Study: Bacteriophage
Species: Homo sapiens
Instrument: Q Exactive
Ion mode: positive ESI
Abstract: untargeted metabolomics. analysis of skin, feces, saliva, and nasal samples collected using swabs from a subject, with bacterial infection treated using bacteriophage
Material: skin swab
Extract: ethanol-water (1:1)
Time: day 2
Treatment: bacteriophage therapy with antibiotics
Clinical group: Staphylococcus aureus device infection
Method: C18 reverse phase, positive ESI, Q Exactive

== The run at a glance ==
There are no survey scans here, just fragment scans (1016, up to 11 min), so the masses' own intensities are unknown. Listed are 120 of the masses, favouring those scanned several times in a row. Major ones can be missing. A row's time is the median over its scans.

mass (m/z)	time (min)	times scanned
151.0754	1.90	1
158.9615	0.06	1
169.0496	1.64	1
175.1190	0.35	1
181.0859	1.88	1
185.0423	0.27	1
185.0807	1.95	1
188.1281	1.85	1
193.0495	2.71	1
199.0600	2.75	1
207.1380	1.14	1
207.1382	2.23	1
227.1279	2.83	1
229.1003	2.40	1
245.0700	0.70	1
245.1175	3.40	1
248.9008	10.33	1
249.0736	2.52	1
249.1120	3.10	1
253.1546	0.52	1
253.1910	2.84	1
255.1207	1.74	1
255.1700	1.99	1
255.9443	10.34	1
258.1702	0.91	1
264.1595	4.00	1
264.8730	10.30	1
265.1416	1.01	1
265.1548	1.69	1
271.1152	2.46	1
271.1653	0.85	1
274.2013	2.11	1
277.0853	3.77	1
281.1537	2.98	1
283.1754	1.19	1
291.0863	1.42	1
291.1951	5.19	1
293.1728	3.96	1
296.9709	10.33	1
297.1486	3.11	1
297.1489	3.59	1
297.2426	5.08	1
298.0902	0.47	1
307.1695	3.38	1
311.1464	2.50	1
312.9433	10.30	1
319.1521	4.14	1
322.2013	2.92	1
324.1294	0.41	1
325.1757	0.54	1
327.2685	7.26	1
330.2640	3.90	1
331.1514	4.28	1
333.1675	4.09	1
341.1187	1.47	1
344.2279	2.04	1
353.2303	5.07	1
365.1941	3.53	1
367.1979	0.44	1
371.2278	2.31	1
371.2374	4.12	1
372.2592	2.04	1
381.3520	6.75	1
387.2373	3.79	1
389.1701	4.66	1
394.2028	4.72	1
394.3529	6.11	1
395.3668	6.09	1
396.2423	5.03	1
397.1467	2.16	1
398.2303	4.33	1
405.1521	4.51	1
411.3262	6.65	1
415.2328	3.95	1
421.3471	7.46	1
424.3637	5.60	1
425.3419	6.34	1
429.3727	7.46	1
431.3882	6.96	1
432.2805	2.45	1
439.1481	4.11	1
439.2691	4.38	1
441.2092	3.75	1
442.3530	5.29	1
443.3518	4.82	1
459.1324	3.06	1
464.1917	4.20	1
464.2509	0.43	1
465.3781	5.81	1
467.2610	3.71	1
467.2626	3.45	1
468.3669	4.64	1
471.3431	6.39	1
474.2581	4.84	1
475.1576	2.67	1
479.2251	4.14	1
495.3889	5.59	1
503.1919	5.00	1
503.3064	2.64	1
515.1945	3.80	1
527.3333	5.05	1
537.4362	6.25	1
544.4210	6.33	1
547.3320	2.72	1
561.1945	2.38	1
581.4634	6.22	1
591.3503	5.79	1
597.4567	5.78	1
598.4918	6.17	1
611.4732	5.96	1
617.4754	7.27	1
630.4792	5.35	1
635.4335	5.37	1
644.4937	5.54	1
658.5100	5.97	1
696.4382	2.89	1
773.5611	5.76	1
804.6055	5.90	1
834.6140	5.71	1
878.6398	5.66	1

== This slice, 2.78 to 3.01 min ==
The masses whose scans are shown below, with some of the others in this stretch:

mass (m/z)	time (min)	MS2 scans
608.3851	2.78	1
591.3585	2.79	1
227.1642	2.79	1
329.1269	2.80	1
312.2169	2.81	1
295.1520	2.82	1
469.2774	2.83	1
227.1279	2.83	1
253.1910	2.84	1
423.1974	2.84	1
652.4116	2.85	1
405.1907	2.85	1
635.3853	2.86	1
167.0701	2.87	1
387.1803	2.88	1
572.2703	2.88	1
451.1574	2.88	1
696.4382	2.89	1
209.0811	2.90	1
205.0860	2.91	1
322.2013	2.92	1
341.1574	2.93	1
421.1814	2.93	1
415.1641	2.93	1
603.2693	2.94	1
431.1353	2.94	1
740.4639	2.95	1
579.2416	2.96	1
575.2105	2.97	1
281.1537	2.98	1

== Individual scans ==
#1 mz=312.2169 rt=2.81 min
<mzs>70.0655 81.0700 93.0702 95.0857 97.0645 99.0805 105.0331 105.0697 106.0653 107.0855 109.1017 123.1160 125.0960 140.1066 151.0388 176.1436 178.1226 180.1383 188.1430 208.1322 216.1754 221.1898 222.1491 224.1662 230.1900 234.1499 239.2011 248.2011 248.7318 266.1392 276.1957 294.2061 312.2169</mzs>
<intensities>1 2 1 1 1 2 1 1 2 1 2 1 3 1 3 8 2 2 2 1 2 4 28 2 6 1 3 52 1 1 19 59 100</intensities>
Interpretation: C17H30NO4+; most likely C17H29NO4 as [M+H]+. No structure assigned.
Annotated peaks:
- 312.2169 precursor
- 294.2061 C17H28NO3+ (loss of H2O)
- 276.1957 C17H26NO2+ (loss of 2 H2O)
- 248.2011 C16H26NO+ (loss of CH2O2 + H2O)
- 239.2011 C15H27O2+ (loss of C2H3NO2)
- 230.1900 C16H24N+
- 222.1491 C13H20NO2+ (loss of C4H10O2)
- 221.1898 C15H25O+ (loss of C2H5NO3)
- 176.1436 C12H18N+
- 151.0388 C8H7O3+
- 125.0960 C8H13O+

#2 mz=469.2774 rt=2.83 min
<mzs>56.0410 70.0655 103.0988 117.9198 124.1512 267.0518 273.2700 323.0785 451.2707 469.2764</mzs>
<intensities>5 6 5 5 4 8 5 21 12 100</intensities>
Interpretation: Tentative composition C21H37N6O6+.

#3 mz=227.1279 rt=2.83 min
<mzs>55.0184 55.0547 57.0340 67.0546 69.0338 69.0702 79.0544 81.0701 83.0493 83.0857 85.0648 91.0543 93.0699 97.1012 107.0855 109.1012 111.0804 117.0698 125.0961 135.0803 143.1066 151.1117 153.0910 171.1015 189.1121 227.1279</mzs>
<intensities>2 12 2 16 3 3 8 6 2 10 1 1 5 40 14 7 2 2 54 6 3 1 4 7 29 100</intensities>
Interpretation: The ion is C12H19O4+. Possibly formed in the source.
Annotated peaks:
- 227.1279 precursor
- 189.1121 C9H17O4+ (loss of C3H2)
- 171.1015 C9H15O3+ (loss of C3H4O)
- 153.0910 C9H13O2+ (loss of C3H6O2)
- 143.1066 C8H15O2+ (loss of C4H4O2)
- 135.0803 C9H11O+ (loss of C3H8O3)
- 125.0961 C8H13O+
- 109.1012 C8H13+
- 107.0855 C8H11+
- 97.1012 C7H13+
- 93.0699 C7H9+
- 83.0857 C6H11+
- 81.0701 C6H9+
- 79.0544 C6H7+
- 69.0702 C5H9+
- 69.0338 C4H5O+
- 67.0546 C5H7+
- 55.0547 C4H7+

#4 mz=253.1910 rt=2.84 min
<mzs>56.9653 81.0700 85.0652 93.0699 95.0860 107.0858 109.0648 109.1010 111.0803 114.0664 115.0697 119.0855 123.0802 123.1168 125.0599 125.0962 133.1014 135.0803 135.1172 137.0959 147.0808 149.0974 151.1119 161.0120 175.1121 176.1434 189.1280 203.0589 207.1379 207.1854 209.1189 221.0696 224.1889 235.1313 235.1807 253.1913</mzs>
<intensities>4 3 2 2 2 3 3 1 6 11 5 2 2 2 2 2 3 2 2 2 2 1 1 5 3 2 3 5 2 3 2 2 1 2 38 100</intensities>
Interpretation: Tentative composition C14H25N2O2+.
Annotated peaks:
- 253.1913 precursor
- 235.1807 C14H23N2O+ (loss of H2O)
- 207.1854 C13H23N2+ (loss of CH2O2)
- 207.1379 C13H19O2+ (loss of CH6N2)
- 189.1280 C13H17O+
- 176.1434 C12H18N+ (loss of C2H7NO2)
- 175.1121 C12H15O+
- 137.0959 C9H13O+
- 135.1172 C10H15+
- 135.0803 C9H11O+
- 133.1014 C10H13+
- 125.0962 C8H13O+
- 125.0599 C7H9O2+
- 123.1168 C9H15+
- 123.0802 C8H11O+
- 119.0855 C9H11+
- 111.0803 C7H11O+
- 109.0648 C7H9O+
- 107.0858 C8H11+
- 95.0860 C7H11+
- 93.0699 C7H9+
- 85.0652 C5H9O+
- 81.0700 C6H9+

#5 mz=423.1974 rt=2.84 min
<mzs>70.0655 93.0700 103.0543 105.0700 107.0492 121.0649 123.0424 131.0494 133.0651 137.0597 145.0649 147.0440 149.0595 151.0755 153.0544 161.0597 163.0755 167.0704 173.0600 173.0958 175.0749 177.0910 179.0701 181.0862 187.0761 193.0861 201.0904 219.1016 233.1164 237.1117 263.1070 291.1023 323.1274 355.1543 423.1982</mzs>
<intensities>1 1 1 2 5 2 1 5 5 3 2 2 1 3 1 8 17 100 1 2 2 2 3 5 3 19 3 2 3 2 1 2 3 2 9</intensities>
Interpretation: Tentative composition C20H32NaO8+. This scan alone may not settle the call.
Annotated peaks:
- 423.1982 precursor
- 193.0861 C11H13O3+
- 181.0862 C10H13O3+
- 167.0704 C9H11O3+
- 163.0755 C10H11O2+
- 161.0597 C10H9O2+
- 133.0651 C9H9O+
- 131.0494 C9H7O+
- 107.0492 C7H7O+

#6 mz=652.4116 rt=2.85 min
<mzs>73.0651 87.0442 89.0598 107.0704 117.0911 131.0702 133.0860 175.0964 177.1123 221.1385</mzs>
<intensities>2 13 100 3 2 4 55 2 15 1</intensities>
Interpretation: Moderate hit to HO-PEG14-OH, OCCOCCOCCOCCOCCOCCOCCOCCOCCOCCOCCOCCOCCOCCO; C28H58O15 as [M+NH4]+. The formula is firmer than the structure.
Annotated peaks:
- 221.1385 C10H21O5+
- 177.1123 C8H17O4+
- 175.0964 C8H15O4+
- 133.0860 C6H13O3+
- 131.0702 C6H11O3+
- 117.0911 C6H13O2+
- 89.0598 C4H9O2+
- 87.0442 C4H7O2+
- 73.0651 C4H9O+

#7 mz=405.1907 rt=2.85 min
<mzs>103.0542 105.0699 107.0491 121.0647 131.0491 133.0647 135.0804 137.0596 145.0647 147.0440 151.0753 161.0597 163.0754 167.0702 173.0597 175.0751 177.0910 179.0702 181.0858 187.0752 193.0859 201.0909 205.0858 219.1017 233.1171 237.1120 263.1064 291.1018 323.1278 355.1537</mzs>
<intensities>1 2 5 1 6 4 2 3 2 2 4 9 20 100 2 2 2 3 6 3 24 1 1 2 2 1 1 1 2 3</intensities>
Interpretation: The ion is C22H29O7+.
Annotated peaks:
- 193.0859 C11H13O3+
- 181.0858 C10H13O3+
- 167.0702 C9H11O3+
- 163.0754 C10H11O2+
- 161.0597 C10H9O2+
- 133.0647 C9H9O+
- 131.0491 C9H7O+
- 107.0491 C7H7O+

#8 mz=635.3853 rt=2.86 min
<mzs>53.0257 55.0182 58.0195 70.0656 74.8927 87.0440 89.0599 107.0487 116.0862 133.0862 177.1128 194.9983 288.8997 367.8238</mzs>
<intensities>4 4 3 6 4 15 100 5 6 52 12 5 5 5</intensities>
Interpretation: Elutes with scan 6, and the two masses fit one molecule, C28H58O15, as [M+NH4]+ there and [M+H]+ here. Likely HO-PEG14-OH, OCCOCCOCCOCCOCCOCCOCCOCCOCCOCCOCCOCCOCCOCCO (C28H58O15, [M+H]+).
Annotated peaks:
- 177.1128 C8H17O4+ (*CCOCCOCCOCCO)
- 133.0862 C6H13O3+ (*CCOCCOCCO)
- 107.0487 C7H7O+
- 89.0599 C4H9O2+ (*CCOCCO)
- 87.0440 C4H7O2+
- 55.0182 C3H3O+
Candidates for C28H58O15 [M+H]+, with the chance of each:
- HO-PEG14-OH, OCCOCCOCCOCCOCCOCCOCCOCCOCCOCCOCCOCCOCCOCCO 0.81
- not listed 0.19

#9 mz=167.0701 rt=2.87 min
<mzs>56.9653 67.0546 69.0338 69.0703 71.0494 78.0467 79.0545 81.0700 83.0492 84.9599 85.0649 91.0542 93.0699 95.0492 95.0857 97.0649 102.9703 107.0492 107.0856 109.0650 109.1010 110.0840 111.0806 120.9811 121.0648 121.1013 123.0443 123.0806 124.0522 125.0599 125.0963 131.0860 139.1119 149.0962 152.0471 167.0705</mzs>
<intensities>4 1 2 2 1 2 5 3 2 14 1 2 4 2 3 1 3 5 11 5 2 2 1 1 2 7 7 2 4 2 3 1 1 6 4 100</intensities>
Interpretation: The ion is C9H11O3+. Possibly formed in the source.
Annotated peaks:
- 167.0705 precursor
- 152.0471 C8H8O3+•
- 125.0599 C7H9O2+ (loss of C2H2O)
- 124.0522 C7H8O2+•
- 123.0806 C8H11O+ (loss of CO2)
- 123.0443 C7H7O2+ (loss of C2H4O)
- 121.0648 C8H9O+ (loss of CH2O2)
- 111.0806 C7H11O+ (loss of C2O2)
- 109.0650 C7H9O+ (loss of C2H2O2)
- 107.0492 C7H7O+ (loss of C2H4O2)
- 97.0649 C6H9O+ (loss of C3H2O2)
- 95.0857 C7H11+ (loss of C2O3)
- 95.0492 C6H7O+ (loss of C3H4O2)
- 93.0699 C7H9+ (loss of C2H2O3)
- 91.0542 C7H7+ (loss of C2H4O3)
- 85.0649 C5H9O+ (loss of C4H2O2)
- 83.0492 C5H7O+ (loss of C4H4O2)
- 81.0700 C6H9+ (loss of C3H2O3)
- 79.0545 C6H7+ (loss of C3H4O3)
- 78.0467 C6H6+•
- 71.0494 C4H7O+ (loss of C5H4O2)
- 69.0703 C5H9+ (loss of C4H2O3)
- 69.0338 C4H5O+ (loss of C5H6O2)
- 67.0546 C5H7+

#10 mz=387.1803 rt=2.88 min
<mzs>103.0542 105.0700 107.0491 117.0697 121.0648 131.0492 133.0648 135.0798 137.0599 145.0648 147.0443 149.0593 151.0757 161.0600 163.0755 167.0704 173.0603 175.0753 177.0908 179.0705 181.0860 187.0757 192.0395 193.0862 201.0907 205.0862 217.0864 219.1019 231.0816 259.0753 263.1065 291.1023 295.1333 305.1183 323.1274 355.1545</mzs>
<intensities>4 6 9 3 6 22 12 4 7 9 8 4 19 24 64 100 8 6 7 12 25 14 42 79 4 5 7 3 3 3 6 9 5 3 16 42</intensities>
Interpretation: The ion is C22H27O6+.
Annotated peaks:
- 355.1545 C21H23O5+ (loss of CH4O)
- 323.1274 C20H19O4+
- 295.1333 C19H19O3+ (loss of C3H8O3)
- 291.1023 C19H15O3+
- 217.0864 C13H13O3+
- 205.0862 C12H13O3+
- 193.0862 C11H13O3+
- 187.0757 C12H11O2+
- 181.0860 C10H13O3+
- 179.0705 C10H11O3+
- 177.0908 C11H13O2+
- 175.0753 C11H11O2+
- 173.0603 C11H9O2+
- 167.0704 C9H11O3+
- 163.0755 C10H11O2+
- 161.0600 C10H9O2+
- 151.0757 C9H11O2+
- 149.0593 C9H9O2+
- 147.0443 C9H7O2+
- 145.0648 C10H9O+
- 137.0599 C8H9O2+
- 133.0648 C9H9O+
- 131.0492 C9H7O+
- 121.0648 C8H9O+
- 107.0491 C7H7O+
- 105.0700 C8H9+

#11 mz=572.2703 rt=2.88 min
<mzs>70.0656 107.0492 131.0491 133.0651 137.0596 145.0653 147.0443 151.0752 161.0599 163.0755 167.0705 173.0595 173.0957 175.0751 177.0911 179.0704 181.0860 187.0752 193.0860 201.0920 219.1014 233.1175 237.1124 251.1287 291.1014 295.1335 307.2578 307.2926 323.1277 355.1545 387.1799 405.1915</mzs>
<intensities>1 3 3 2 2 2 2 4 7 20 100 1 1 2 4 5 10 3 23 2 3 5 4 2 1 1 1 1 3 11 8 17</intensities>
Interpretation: [M+NH4]+ of C27H38O12; a weak lead is Ssioriside, COc1cc(CC(CO)C(COC2OCC(O)C(O)C2O)Cc2cc(OC)c(O)c(OC)c2)cc(OC)c1O or something close to it. Likely class: Lignan glycosides.
Annotated peaks:
- 405.1915 C22H29O7+
- 233.1175 C14H17O3+
- 193.0860 C11H13O3+
- 181.0860 C10H13O3+
- 179.0704 C10H11O3+
- 167.0705 C9H11O3+
- 163.0755 C10H11O2+
- 161.0599 C10H9O2+

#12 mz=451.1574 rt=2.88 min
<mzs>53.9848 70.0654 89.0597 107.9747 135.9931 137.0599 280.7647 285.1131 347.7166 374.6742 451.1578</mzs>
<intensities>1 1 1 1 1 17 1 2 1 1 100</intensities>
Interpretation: Tentative composition C20H28NaO10+. This scan alone may not settle the call.
Annotated peaks:
- 451.1578 precursor
- 285.1131 C17H17O4+
- 137.0599 C8H9O2+
- 89.0597 C4H9O2+

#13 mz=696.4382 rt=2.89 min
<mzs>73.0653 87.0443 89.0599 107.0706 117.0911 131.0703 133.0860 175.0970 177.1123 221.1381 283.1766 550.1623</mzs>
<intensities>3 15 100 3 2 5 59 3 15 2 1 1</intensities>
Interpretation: Likely HO-PEG15-OH, OCCOCCOCCOCCOCCOCCOCCOCCOCCOCCOCCOCCOCCOCCOCCO (C30H62O16, [M+NH4]+). Likely class: Organooxygen compounds.
Annotated peaks:
- 177.1123 C8H17O4+ (*CCOCCOCCOCCO)
- 133.0860 C6H13O3+ (*CCOCCOCCO)
- 131.0703 C6H11O3+
- 89.0599 C4H9O2+ (*CCOCCO)
- 87.0443 C4H7O2+
Candidates for C30H62O16 [M+NH4]+, with the chance of each:
- HO-PEG15-OH, OCCOCCOCCOCCOCCOCCOCCOCCOCCOCCOCCOCCOCCOCCOCCO 0.89
- not listed 0.11

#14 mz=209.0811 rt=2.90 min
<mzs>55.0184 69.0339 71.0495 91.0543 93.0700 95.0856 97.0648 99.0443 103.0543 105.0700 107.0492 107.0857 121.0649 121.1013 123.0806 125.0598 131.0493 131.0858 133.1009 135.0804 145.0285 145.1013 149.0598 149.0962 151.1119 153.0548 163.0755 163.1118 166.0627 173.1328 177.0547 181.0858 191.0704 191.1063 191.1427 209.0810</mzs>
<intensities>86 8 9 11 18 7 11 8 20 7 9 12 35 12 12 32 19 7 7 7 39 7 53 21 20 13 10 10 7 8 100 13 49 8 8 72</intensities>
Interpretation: The ion is C11H13O4+.
Annotated peaks:
- 209.0810 precursor
- 191.0704 C11H11O3+ (loss of H2O)
- 181.0858 C10H13O3+ (loss of CO)
- 177.0547 C10H9O3+ (loss of CH4O)
- 163.0755 C10H11O2+ (loss of CH2O2)
- 153.0548 C8H9O3+ (loss of C3H4O)
- 149.0598 C9H9O2+ (loss of C2H4O2)
- 145.0285 C9H5O2+
- 135.0804 C9H11O+ (loss of C2H2O3)
- 131.0858 C10H11+ (loss of CH2O4)
- 131.0493 C9H7O+ (loss of C2H6O3)
- 125.0598 C7H9O2+ (loss of C4H4O2)
- 123.0806 C8H11O+ (loss of C3H2O3)
- 121.1013 C9H13+ (loss of C2O4)
- 121.0649 C8H9O+ (loss of C3H4O3)
- 107.0857 C8H11+
- 107.0492 C7H7O+
- 105.0700 C8H9+
- 103.0543 C8H7+
- 99.0443 C5H7O2+
- 97.0648 C6H9O+
- 95.0856 C7H11+
- 93.0700 C7H9+
- 91.0543 C7H7+
- 71.0495 C4H7O+
- 69.0339 C4H5O+
- 55.0184 C3H3O+

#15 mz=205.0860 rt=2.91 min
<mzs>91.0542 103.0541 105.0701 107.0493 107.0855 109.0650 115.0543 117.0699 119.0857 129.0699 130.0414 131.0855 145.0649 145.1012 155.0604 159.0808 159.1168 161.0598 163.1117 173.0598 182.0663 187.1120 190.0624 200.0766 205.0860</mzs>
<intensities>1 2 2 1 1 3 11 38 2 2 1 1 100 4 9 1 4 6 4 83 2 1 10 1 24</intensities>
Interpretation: The ion is C12H13O3+.
Annotated peaks:
- 205.0860 precursor
- 173.0598 C11H9O2+ (loss of CH4O)
- 161.0598 C10H9O2+ (loss of C2H4O)
- 145.0649 C10H9O+ (loss of C2H4O2)
- 117.0699 C9H9+ (loss of C3H4O3)
- 115.0543 C9H7+ (loss of C3H6O3)

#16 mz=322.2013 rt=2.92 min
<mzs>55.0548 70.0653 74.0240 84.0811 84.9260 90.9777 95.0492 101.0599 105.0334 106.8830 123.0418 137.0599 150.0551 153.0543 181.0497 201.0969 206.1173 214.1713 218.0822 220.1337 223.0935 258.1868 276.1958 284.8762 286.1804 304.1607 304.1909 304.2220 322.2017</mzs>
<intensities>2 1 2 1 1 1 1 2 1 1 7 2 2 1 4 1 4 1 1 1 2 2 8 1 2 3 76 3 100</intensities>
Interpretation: C18H28NO4+; most likely C18H27NO4 as [M+H]+. No structure assigned.
Annotated peaks:
- 322.2017 precursor
- 304.1909 C18H26NO3+ (loss of H2O)
- 276.1958 C17H26NO2+ (loss of CH2O2)
- 206.1173 C12H16NO2+
- 181.0497 C9H9O4+
Candidates for C18H27NO4 [M+H]+, with the chance of each:
- 7-[5-[(E)-3-oxooct-1-enyl]-1,3-oxazol-4-yl]heptanoic acid, CCCCCC(=O)C=Cc1ocnc1CCCCCCC(=O)O 0.05
- 4-(10-carboxydecylamino)benzoic acid, O=C(O)CCCCCCCCCCNc1ccc(C(=O)O)cc1 0.05
- not listed 0.90

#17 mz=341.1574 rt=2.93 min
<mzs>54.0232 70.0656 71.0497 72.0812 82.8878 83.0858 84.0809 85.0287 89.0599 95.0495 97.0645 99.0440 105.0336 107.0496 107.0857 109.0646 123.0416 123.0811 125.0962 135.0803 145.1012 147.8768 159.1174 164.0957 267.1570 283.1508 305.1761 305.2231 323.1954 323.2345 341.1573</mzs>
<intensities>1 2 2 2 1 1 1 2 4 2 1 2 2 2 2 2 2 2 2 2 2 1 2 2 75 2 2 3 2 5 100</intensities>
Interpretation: Tentative composition C15H26NaO7+.
Annotated peaks:
- 341.1573 precursor
- 267.1570 C13H24NaO4+ (loss of C2H2O3)
- 89.0599 C4H9O2+

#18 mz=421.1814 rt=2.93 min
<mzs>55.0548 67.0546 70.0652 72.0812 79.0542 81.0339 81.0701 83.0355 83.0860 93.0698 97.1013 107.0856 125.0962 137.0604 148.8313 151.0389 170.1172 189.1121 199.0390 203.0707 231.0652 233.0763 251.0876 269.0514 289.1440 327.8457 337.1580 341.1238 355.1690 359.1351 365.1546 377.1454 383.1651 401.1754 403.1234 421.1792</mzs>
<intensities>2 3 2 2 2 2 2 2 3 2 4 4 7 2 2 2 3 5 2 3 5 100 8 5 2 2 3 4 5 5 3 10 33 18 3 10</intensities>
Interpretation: Mass differences fit HF to 401.1754. By mass alone: 125.0962 C8H13O+. No formula scored well. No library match.

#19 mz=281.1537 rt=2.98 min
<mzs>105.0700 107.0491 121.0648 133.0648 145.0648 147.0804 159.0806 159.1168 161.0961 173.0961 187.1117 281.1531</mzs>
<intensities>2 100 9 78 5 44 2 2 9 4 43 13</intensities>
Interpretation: The ion is C19H21O2+.
Annotated peaks:
- 281.1531 precursor
- 187.1117 C13H15O+ (loss of C6H6O)
- 161.0961 C11H13O+
- 147.0804 C10H11O+
- 145.0648 C10H9O+
- 133.0648 C9H9O+
- 121.0648 C8H9O+
- 107.0491 C7H7O+

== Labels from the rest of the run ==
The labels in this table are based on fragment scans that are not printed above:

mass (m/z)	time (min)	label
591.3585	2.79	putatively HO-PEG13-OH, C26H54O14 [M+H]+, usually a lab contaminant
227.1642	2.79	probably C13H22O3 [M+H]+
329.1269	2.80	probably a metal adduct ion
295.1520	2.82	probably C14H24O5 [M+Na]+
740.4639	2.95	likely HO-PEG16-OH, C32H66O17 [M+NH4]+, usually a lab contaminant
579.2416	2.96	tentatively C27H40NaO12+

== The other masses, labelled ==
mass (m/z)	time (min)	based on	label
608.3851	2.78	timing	probably [M+NH4]+ of the molecule that gives 591.3585 (putatively HO-PEG13-OH), usually a lab contaminant
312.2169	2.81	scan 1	probably C17H29NO4 [M+H]+
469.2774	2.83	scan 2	tentatively C21H37N6O6+
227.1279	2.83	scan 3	C12H19O4+
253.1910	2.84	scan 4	tentatively C14H25N2O2+
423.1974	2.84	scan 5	tentatively C20H32NaO8+
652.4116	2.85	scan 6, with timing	probably [M+NH4]+ of the molecule that gives 635.3853 (likely HO-PEG14-OH), usually a lab contaminant
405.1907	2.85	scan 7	C22H29O7+
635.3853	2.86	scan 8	likely HO-PEG14-OH, C28H58O15 [M+H]+, usually a lab contaminant
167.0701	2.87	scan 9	C9H11O3+
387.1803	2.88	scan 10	C22H27O6+
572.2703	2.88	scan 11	tentatively Ssioriside or an isomer, C27H38O12 [M+NH4]+
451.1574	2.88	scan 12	tentatively C20H28NaO10+
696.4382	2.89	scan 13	likely HO-PEG15-OH, C30H62O16 [M+NH4]+, usually a lab contaminant
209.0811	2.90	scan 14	C11H13O4+
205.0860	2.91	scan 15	C12H13O3+
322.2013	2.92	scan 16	probably C18H27NO4 [M+H]+
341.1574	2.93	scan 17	tentatively C15H26NaO7+
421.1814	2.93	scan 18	unknown
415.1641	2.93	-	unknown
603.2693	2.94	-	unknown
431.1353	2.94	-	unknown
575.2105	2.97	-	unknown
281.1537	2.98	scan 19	C19H21O2+

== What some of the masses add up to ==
- At 2.79 min, 2 masses probably come from one molecule, putatively HO-PEG13-OH (C26H54O14), usually a lab contaminant: 591.3585 [M+H]+ and 608.3851 [M+NH4]+.
- At 2.86 min, 2 masses probably come from one molecule, likely HO-PEG14-OH (C28H58O15), usually a lab contaminant: 635.3853 [M+H]+ and 652.4116 [M+NH4]+.